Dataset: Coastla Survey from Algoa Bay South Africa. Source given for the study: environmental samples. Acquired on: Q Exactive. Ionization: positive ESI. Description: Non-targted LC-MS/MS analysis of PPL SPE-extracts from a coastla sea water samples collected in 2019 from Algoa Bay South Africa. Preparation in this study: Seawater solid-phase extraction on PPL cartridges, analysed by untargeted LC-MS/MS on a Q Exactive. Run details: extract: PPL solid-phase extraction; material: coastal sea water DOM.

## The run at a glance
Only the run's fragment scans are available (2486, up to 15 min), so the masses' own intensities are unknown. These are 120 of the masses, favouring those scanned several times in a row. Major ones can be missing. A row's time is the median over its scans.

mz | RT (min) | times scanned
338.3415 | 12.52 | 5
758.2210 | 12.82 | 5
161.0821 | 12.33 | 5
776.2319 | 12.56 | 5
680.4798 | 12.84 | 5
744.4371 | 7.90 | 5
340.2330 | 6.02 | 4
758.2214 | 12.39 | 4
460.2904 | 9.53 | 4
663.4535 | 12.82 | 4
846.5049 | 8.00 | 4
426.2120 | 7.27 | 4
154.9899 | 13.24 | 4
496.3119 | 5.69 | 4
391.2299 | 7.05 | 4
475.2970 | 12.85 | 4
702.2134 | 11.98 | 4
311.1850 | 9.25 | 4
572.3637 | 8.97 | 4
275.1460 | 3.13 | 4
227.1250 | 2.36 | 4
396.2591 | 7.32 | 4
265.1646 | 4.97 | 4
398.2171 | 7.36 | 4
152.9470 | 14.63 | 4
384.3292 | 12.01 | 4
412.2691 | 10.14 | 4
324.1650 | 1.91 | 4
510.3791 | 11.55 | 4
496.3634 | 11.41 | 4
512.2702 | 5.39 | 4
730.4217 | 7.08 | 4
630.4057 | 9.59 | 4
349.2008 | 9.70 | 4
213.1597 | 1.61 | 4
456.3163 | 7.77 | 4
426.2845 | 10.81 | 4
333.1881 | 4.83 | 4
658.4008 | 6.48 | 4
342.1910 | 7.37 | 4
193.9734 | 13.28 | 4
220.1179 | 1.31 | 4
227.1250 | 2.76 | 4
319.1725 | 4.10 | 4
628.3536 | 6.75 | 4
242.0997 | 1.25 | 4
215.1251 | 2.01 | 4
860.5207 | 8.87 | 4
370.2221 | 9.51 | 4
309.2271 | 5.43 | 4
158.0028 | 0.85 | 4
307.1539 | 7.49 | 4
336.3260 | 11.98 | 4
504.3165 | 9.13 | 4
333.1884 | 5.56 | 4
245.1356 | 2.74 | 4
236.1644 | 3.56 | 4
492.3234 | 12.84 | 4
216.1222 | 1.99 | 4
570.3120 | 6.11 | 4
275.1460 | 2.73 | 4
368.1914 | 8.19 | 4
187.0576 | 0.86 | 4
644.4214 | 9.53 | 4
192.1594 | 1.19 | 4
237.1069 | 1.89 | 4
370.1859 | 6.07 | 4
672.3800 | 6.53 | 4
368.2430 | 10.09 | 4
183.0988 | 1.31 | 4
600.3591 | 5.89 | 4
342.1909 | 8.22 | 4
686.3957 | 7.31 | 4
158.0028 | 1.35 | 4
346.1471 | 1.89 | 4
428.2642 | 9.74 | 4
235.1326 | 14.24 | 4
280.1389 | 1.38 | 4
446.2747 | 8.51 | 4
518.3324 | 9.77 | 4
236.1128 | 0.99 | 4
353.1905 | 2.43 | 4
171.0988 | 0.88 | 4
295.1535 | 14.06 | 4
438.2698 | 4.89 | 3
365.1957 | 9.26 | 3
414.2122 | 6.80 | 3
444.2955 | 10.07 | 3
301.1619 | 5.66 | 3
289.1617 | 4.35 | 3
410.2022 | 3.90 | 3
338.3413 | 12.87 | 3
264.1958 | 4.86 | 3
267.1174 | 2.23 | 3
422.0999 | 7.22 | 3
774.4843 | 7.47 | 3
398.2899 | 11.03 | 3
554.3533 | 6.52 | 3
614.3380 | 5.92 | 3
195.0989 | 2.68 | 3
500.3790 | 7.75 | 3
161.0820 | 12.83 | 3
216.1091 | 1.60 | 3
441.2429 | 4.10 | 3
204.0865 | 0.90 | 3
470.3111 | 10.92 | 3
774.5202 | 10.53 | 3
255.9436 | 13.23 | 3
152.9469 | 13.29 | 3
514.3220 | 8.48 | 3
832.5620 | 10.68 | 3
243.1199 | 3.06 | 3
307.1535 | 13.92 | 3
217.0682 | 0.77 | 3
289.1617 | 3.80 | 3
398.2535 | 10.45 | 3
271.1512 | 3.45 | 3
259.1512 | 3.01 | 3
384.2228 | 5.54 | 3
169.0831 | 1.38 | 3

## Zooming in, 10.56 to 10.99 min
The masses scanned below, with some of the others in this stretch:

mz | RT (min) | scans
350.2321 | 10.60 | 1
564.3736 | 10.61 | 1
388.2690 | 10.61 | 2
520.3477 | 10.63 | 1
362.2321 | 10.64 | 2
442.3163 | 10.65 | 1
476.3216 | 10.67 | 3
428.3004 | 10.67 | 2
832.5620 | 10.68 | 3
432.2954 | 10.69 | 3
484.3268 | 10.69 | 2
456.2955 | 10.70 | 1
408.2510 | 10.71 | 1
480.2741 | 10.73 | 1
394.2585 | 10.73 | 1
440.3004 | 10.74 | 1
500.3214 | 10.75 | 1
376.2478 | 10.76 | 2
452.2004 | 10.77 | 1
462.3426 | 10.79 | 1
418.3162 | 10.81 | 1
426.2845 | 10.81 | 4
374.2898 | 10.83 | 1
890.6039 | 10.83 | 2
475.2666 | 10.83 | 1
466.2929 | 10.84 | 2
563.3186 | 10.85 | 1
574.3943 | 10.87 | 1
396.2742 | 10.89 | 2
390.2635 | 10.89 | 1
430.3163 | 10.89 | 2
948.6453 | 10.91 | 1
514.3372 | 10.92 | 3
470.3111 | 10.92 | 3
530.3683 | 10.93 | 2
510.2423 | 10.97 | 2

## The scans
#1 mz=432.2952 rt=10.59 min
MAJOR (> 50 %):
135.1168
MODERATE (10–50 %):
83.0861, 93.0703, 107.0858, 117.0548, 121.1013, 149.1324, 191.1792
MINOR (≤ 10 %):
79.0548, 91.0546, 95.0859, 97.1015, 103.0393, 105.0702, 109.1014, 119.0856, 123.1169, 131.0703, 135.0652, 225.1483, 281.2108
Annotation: Ion C22H42NO7+, likely [M+NH4]+ of C22H38O7; structure open. (p = 0.98).
Peaks: 281.2108 C17H29O3+ | 191.1792 C14H23+ | 149.1324 C11H17+ | 135.1168 C10H15+ | 135.0652 C5H11O4+ | 131.0703 C6H11O3+ | 121.1013 C9H13+ | 119.0856 C9H11+ | 117.0548 C5H9O3+ | 109.1014 C8H13+ | 107.0858 C8H11+ | 95.0859 C7H11+ | 93.0703 C7H9+ | 83.0861 C6H11+

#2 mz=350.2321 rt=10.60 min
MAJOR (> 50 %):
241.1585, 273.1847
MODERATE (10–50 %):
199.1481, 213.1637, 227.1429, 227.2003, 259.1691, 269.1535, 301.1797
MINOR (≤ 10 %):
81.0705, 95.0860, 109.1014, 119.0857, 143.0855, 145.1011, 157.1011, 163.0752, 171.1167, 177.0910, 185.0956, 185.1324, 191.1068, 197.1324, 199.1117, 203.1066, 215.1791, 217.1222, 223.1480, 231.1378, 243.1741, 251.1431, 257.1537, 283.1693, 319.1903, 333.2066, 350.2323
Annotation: Composition C20H32NO4+; not identified further. (p = 1.00).
Peaks: 350.2323 precursor | 333.2066 C20H29O4+ | 319.1903 C19H27O4+ | 301.1797 C19H25O3+ | 283.1693 C19H23O2+ | 273.1847 C18H25O2+ | 269.1535 C18H21O2+ | 259.1691 C17H23O2+ | 241.1585 C17H21O+ | 231.1378 C15H19O2+ | 227.2003 C14H27O2+ | 223.1480 C17H19+ | 217.1222 C14H17O2+ | 213.1637 C16H21+ | 203.1066 C13H15O2+ | 199.1481 C15H19+ | 185.1324 C14H17+ | 177.0910 C11H13O2+ | 171.1167 C13H15+ | 157.1011 C12H13+ | 143.0855 C11H11+

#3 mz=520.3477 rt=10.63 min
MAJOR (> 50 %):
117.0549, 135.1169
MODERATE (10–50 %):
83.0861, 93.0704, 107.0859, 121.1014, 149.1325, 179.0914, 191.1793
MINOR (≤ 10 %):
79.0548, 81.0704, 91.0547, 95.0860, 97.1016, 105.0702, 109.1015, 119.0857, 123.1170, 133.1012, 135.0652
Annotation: Ion C26H50NO9+, likely [M+NH4]+ of C26H46O9; structure open. (p = 0.93).
Peaks: 191.1793 C14H23+ | 179.0914 C7H15O5+ | 149.1325 C11H17+ | 135.1169 C10H15+ | 135.0652 C5H11O4+ | 121.1014 C9H13+ | 119.0857 C9H11+ | 117.0549 C5H9O3+ | 109.1015 C8H13+ | 107.0859 C8H11+ | 95.0860 C7H11+ | 93.0704 C7H9+ | 83.0861 C6H11+

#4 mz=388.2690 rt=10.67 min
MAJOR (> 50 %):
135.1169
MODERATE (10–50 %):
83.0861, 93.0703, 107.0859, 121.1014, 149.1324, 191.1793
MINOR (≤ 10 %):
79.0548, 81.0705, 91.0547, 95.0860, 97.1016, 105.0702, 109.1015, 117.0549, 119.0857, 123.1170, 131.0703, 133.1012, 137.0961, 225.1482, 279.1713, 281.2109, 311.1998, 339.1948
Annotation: Ion C20H38NO6+, likely [M+NH4]+ of C20H34O6; structure open. (p = 0.99).
Peaks: 281.2109 C17H29O3+ | 225.1482 C13H21O3+ | 191.1793 C14H23+ | 149.1324 C11H17+ | 135.1169 C10H15+ | 131.0703 C6H11O3+ | 121.1014 C9H13+ | 119.0857 C9H11+ | 109.1015 C8H13+ | 107.0859 C8H11+ | 95.0860 C7H11+ | 93.0703 C7H9+ | 83.0861 C6H11+

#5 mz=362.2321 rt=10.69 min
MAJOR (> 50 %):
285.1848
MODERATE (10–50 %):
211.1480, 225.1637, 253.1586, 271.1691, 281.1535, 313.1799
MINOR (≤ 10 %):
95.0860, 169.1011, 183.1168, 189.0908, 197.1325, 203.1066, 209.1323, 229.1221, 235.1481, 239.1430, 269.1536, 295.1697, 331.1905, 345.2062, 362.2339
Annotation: Composition C21H32NO4+; not identified further. (p = 1.00).
Peaks: 362.2339 precursor | 345.2062 C21H29O4+ | 331.1905 C20H27O4+ | 313.1799 C20H25O3+ | 285.1848 C19H25O2+ | 281.1535 C19H21O2+ | 271.1691 C18H23O2+ | 269.1536 C18H21O2+ | 253.1586 C18H21O+ | 235.1481 C18H19+ | 225.1637 C17H21+ | 211.1480 C16H19+

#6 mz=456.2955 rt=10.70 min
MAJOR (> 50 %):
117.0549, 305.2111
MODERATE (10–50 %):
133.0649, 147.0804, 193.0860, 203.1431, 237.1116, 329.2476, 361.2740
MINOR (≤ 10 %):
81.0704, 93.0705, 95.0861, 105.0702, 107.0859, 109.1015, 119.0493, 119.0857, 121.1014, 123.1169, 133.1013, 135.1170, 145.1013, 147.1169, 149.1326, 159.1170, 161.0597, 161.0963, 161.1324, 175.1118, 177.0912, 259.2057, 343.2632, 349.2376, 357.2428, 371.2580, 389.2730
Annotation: Composition C24H42NO7+; not identified further. (p = 0.99).
Peaks: 361.2740 C23H37O3+ | 357.2428 C23H33O3+ | 349.2376 C21H33O4+ | 343.2632 C23H35O2+ | 329.2476 C22H33O2+ | 305.2111 C19H29O3+ | 259.2057 C18H27O+ | 237.1116 C13H17O4+ | 203.1431 C14H19O+ | 193.0860 C11H13O3+ | 175.1118 C12H15O+ | 161.0963 C11H13O+ | 161.0597 C10H9O2+ | 149.1326 C11H17+ | 147.1169 C11H15+ | 147.0804 C10H11O+ | 145.1013 C11H13+ | 135.1170 C10H15+ | 133.1013 C10H13+ | 133.0649 C9H9O+ | 123.1169 C9H15+ | 121.1014 C9H13+ | 119.0857 C9H11+ | 117.0549 C5H9O3+ | 109.1015 C8H13+ | 107.0859 C8H11+ | 105.0702 C8H9+ | 95.0861 C7H11+ | 93.0705 C7H9+ | 81.0704 C6H9+

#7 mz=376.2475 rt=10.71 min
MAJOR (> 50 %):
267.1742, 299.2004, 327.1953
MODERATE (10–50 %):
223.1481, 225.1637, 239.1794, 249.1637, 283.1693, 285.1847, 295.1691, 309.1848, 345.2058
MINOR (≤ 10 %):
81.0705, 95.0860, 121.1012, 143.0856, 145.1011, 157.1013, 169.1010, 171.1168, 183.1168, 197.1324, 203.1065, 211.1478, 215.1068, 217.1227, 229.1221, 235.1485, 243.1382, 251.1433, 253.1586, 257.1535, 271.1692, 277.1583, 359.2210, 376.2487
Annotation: Composition C22H34NO4+; not identified further. (p = 0.99).
Peaks: 376.2487 precursor | 345.2058 C21H29O4+ | 327.1953 C21H27O3+ | 309.1848 C21H25O2+ | 299.2004 C20H27O2+ | 295.1691 C20H23O2+ | 285.1847 C19H25O2+ | 283.1693 C19H23O2+ | 267.1742 C19H23O+ | 249.1637 C19H21+ | 243.1382 C16H19O2+ | 239.1794 C18H23+ | 229.1221 C15H17O2+ | 225.1637 C17H21+ | 217.1227 C14H17O2+ | 211.1478 C16H19+ | 203.1065 C13H15O2+ | 183.1168 C14H15+ | 169.1010 C13H13+ | 157.1013 C12H13+ | 95.0860 C7H11+

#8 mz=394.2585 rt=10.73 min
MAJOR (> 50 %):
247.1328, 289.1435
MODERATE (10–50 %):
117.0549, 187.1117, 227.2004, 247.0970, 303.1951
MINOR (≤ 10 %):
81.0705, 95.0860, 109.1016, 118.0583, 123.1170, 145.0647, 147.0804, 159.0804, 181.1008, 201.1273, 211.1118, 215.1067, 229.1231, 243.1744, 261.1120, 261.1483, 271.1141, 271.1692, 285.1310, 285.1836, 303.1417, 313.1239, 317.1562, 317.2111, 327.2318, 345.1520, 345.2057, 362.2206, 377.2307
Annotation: Ion C22H36NO5+, likely [M+NH4]+ of C22H32O5; structure open. (p = 0.96).
Peaks: 345.2057 C21H29O4+ | 317.2111 C20H29O3+ | 303.1951 C19H27O3+ | 247.1328 C15H19O3+ | 243.1744 C17H23O+ | 227.2004 C14H27O2+ | 215.1067 C14H15O2+ | 211.1118 C15H15O+ | 187.1117 C13H15O+ | 123.1170 C9H15+ | 117.0549 C5H9O3+

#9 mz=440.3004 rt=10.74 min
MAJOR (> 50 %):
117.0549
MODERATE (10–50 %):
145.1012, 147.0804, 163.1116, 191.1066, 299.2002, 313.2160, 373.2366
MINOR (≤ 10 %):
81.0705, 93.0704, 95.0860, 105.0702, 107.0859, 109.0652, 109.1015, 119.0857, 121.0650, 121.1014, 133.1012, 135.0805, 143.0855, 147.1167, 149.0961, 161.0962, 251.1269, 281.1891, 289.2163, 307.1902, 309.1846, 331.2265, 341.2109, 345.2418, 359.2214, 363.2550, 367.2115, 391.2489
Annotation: Ion C24H42NO6+, likely [M+NH4]+ of C24H38O6; structure open. (p = 0.94).
Peaks: 391.2489 C23H35O5+ | 367.2115 C20H31O6+ | 359.2214 C22H31O4+ | 341.2109 C22H29O3+ | 331.2265 C21H31O3+ | 313.2160 C21H29O2+ | 309.1846 C21H25O2+ | 307.1902 C18H27O4+ | 289.2163 C19H29O2+ | 191.1066 C12H15O2+ | 163.1116 C11H15O+ | 161.0962 C11H13O+ | 149.0961 C10H13O+ | 147.1167 C11H15+ | 147.0804 C10H11O+ | 145.1012 C11H13+ | 143.0855 C11H11+ | 135.0805 C9H11O+ | 133.1012 C10H13+ | 121.1014 C9H13+ | 121.0650 C8H9O+ | 119.0857 C9H11+ | 117.0549 C5H9O3+ | 109.1015 C8H13+ | 109.0652 C7H9O+ | 107.0859 C8H11+ | 105.0702 C8H9+ | 95.0860 C7H11+ | 93.0704 C7H9+ | 81.0705 C6H9+

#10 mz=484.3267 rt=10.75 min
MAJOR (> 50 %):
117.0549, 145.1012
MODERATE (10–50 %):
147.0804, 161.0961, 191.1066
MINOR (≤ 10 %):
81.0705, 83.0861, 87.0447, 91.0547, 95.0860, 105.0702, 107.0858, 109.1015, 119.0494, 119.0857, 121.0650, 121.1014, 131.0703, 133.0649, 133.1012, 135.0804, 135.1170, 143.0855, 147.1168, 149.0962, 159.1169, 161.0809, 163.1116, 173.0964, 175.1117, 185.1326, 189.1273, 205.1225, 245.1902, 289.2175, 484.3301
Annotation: Best ion formula, uncertain: C26H46NO7+. (p = 0.75).
Peaks: 484.3301 precursor | 289.2175 C19H29O2+ | 245.1902 C17H25O+ | 205.1225 C13H17O2+ | 191.1066 C12H15O2+ | 189.1273 C13H17O+ | 185.1326 C14H17+ | 175.1117 C12H15O+ | 173.0964 C12H13O+ | 163.1116 C11H15O+ | 161.0961 C11H13O+ | 161.0809 C7H13O4+ | 149.0962 C10H13O+ | 147.1168 C11H15+ | 147.0804 C10H11O+ | 145.1012 C11H13+ | 143.0855 C11H11+ | 135.1170 C10H15+ | 135.0804 C9H11O+ | 133.1012 C10H13+ | 133.0649 C9H9O+ | 131.0703 C6H11O3+ | 121.1014 C9H13+ | 121.0650 C8H9O+ | 119.0857 C9H11+ | 119.0494 C8H7O+ | 117.0549 C5H9O3+ | 109.1015 C8H13+ | 107.0858 C8H11+ | 105.0702 C8H9+ | 95.0860 C7H11+ | 91.0547 C7H7+ | 87.0447 C4H7O2+ | 83.0861 C6H11+ | 81.0705 C6H9+

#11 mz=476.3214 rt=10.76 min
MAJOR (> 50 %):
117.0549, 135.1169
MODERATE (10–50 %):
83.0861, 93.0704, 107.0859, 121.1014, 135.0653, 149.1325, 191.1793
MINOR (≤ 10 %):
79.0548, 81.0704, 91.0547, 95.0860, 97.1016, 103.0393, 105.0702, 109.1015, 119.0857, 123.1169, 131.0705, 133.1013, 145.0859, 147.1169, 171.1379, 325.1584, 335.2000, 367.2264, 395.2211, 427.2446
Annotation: Ion C24H46NO8+, likely [M+NH4]+ of C24H42O8; structure open. (p = 0.96).
Peaks: 191.1793 C14H23+ | 149.1325 C11H17+ | 135.1169 C10H15+ | 135.0653 C5H11O4+ | 121.1014 C9H13+ | 119.0857 C9H11+ | 117.0549 C5H9O3+ | 109.1015 C8H13+ | 107.0859 C8H11+ | 105.0702 C8H9+ | 95.0860 C7H11+ | 93.0704 C7H9+ | 91.0547 C7H7+ | 83.0861 C6H11+

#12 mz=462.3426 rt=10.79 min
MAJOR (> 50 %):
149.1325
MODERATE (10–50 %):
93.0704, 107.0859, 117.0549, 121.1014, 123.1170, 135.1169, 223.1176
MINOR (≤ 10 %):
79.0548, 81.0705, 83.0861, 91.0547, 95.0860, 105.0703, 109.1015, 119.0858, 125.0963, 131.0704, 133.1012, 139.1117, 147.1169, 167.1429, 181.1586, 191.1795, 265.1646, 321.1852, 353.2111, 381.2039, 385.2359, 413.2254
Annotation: Ion C24H48NO7+, likely [M+NH4]+ of C24H44O7; structure open. (p = 0.91).
Peaks: 265.1646 C12H25O6+ | 223.1176 C9H19O6+ | 191.1795 C14H23+ | 181.1586 C12H21O+ | 149.1325 C11H17+ | 135.1169 C10H15+ | 131.0704 C6H11O3+ | 123.1170 C9H15+ | 121.1014 C9H13+ | 117.0549 C5H9O3+ | 109.1015 C8H13+ | 107.0859 C8H11+ | 95.0860 C7H11+ | 93.0704 C7H9+ | 83.0861 C6H11+ | 81.0705 C6H9+

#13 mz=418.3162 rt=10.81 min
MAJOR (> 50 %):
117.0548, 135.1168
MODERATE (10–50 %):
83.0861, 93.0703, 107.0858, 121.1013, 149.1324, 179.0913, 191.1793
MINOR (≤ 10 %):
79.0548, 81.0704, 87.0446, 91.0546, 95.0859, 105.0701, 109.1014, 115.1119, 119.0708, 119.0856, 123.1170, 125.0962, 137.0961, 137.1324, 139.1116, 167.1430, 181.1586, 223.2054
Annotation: Ion C22H44NO6+, likely [M+NH4]+ of C22H40O6; structure open. (p = 0.97).
Peaks: 223.2054 C15H27O+ | 191.1793 C14H23+ | 179.0913 C7H15O5+ | 167.1430 C11H19O+ | 149.1324 C11H17+ | 139.1116 C9H15O+ | 135.1168 C10H15+ | 121.1013 C9H13+ | 119.0856 C9H11+ | 117.0548 C5H9O3+ | 109.1014 C8H13+ | 107.0858 C8H11+ | 95.0859 C7H11+ | 93.0703 C7H9+ | 83.0861 C6H11+

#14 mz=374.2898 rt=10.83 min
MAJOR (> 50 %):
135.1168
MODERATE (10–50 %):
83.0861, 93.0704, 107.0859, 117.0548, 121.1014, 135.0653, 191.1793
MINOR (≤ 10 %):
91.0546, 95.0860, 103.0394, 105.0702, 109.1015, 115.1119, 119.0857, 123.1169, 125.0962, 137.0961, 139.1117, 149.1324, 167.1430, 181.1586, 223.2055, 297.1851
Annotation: Composition C20H40NO5+; not identified further. (p = 1.00).
Peaks: 191.1793 C14H23+ | 167.1430 C11H19O+ | 149.1324 C11H17+ | 139.1117 C9H15O+ | 135.1168 C10H15+ | 135.0653 C5H11O4+ | 121.1014 C9H13+ | 119.0857 C9H11+ | 117.0548 C5H9O3+ | 109.1015 C8H13+ | 107.0859 C8H11+ | 103.0394 C4H7O3+ | 95.0860 C7H11+ | 93.0704 C7H9+ | 83.0861 C6H11+

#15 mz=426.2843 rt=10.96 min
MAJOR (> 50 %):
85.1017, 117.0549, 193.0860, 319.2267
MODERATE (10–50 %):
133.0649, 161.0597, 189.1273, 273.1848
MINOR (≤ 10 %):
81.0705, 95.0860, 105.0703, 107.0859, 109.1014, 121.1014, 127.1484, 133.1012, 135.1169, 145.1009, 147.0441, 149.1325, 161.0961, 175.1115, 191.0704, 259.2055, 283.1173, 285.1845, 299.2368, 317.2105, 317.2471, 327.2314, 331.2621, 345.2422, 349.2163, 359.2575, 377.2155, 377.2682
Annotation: Ion C23H40NO6+, likely [M+NH4]+ of C23H36O6; structure open. (p = 0.92).
Peaks: 345.2422 C22H33O3+ | 319.2267 C20H31O3+ | 259.2055 C18H27O+ | 193.0860 C11H13O3+ | 191.0704 C11H11O3+ | 189.1273 C13H17O+ | 161.0597 C10H9O2+ | 147.0441 C9H7O2+ | 133.0649 C9H9O+ | 117.0549 C5H9O3+ | 105.0703 C8H9+ | 95.0860 C7H11+ | 85.1017 C6H13+

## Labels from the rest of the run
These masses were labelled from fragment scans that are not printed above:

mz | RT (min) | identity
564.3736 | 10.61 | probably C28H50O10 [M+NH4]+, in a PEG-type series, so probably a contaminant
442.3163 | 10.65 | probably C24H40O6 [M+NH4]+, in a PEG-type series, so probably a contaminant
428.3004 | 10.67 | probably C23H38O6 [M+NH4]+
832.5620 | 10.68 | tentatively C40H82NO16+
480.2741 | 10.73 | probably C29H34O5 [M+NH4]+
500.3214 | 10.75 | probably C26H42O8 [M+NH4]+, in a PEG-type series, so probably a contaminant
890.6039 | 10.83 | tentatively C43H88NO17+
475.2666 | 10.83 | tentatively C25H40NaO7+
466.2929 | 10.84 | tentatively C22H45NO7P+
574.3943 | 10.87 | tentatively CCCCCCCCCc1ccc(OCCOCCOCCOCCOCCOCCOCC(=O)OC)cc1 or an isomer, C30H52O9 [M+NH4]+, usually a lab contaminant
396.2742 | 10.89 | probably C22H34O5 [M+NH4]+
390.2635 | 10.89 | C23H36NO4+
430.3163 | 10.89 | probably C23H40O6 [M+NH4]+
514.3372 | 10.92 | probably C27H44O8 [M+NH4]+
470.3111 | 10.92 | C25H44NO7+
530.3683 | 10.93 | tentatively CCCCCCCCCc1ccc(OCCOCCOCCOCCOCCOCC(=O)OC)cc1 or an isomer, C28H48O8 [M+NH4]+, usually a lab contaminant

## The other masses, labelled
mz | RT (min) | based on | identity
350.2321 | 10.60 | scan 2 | C20H32NO4+
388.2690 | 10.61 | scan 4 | probably C20H34O6 [M+NH4]+, in a PEG-type series, so probably a contaminant
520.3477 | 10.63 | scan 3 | probably C26H46O9 [M+NH4]+, in a PEG-type series, so probably a contaminant
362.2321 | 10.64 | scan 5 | C21H32NO4+
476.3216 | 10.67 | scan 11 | probably C24H42O8 [M+NH4]+, in a PEG-type series, so probably a contaminant
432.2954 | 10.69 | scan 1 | probably C22H38O7 [M+NH4]+, in a PEG-type series, so probably a contaminant
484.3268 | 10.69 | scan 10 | tentatively C26H46NO7+
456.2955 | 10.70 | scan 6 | C24H42NO7+, in a PEG-type series, so probably a contaminant
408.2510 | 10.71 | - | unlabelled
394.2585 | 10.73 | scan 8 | probably C22H32O5 [M+NH4]+
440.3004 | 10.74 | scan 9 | probably C24H38O6 [M+NH4]+
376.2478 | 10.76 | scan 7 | C22H34NO4+
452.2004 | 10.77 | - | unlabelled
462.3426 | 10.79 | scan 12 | probably C24H44O7 [M+NH4]+
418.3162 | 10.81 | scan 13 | probably C22H40O6 [M+NH4]+
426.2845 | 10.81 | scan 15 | probably C23H36O6 [M+NH4]+
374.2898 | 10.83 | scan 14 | C20H40NO5+
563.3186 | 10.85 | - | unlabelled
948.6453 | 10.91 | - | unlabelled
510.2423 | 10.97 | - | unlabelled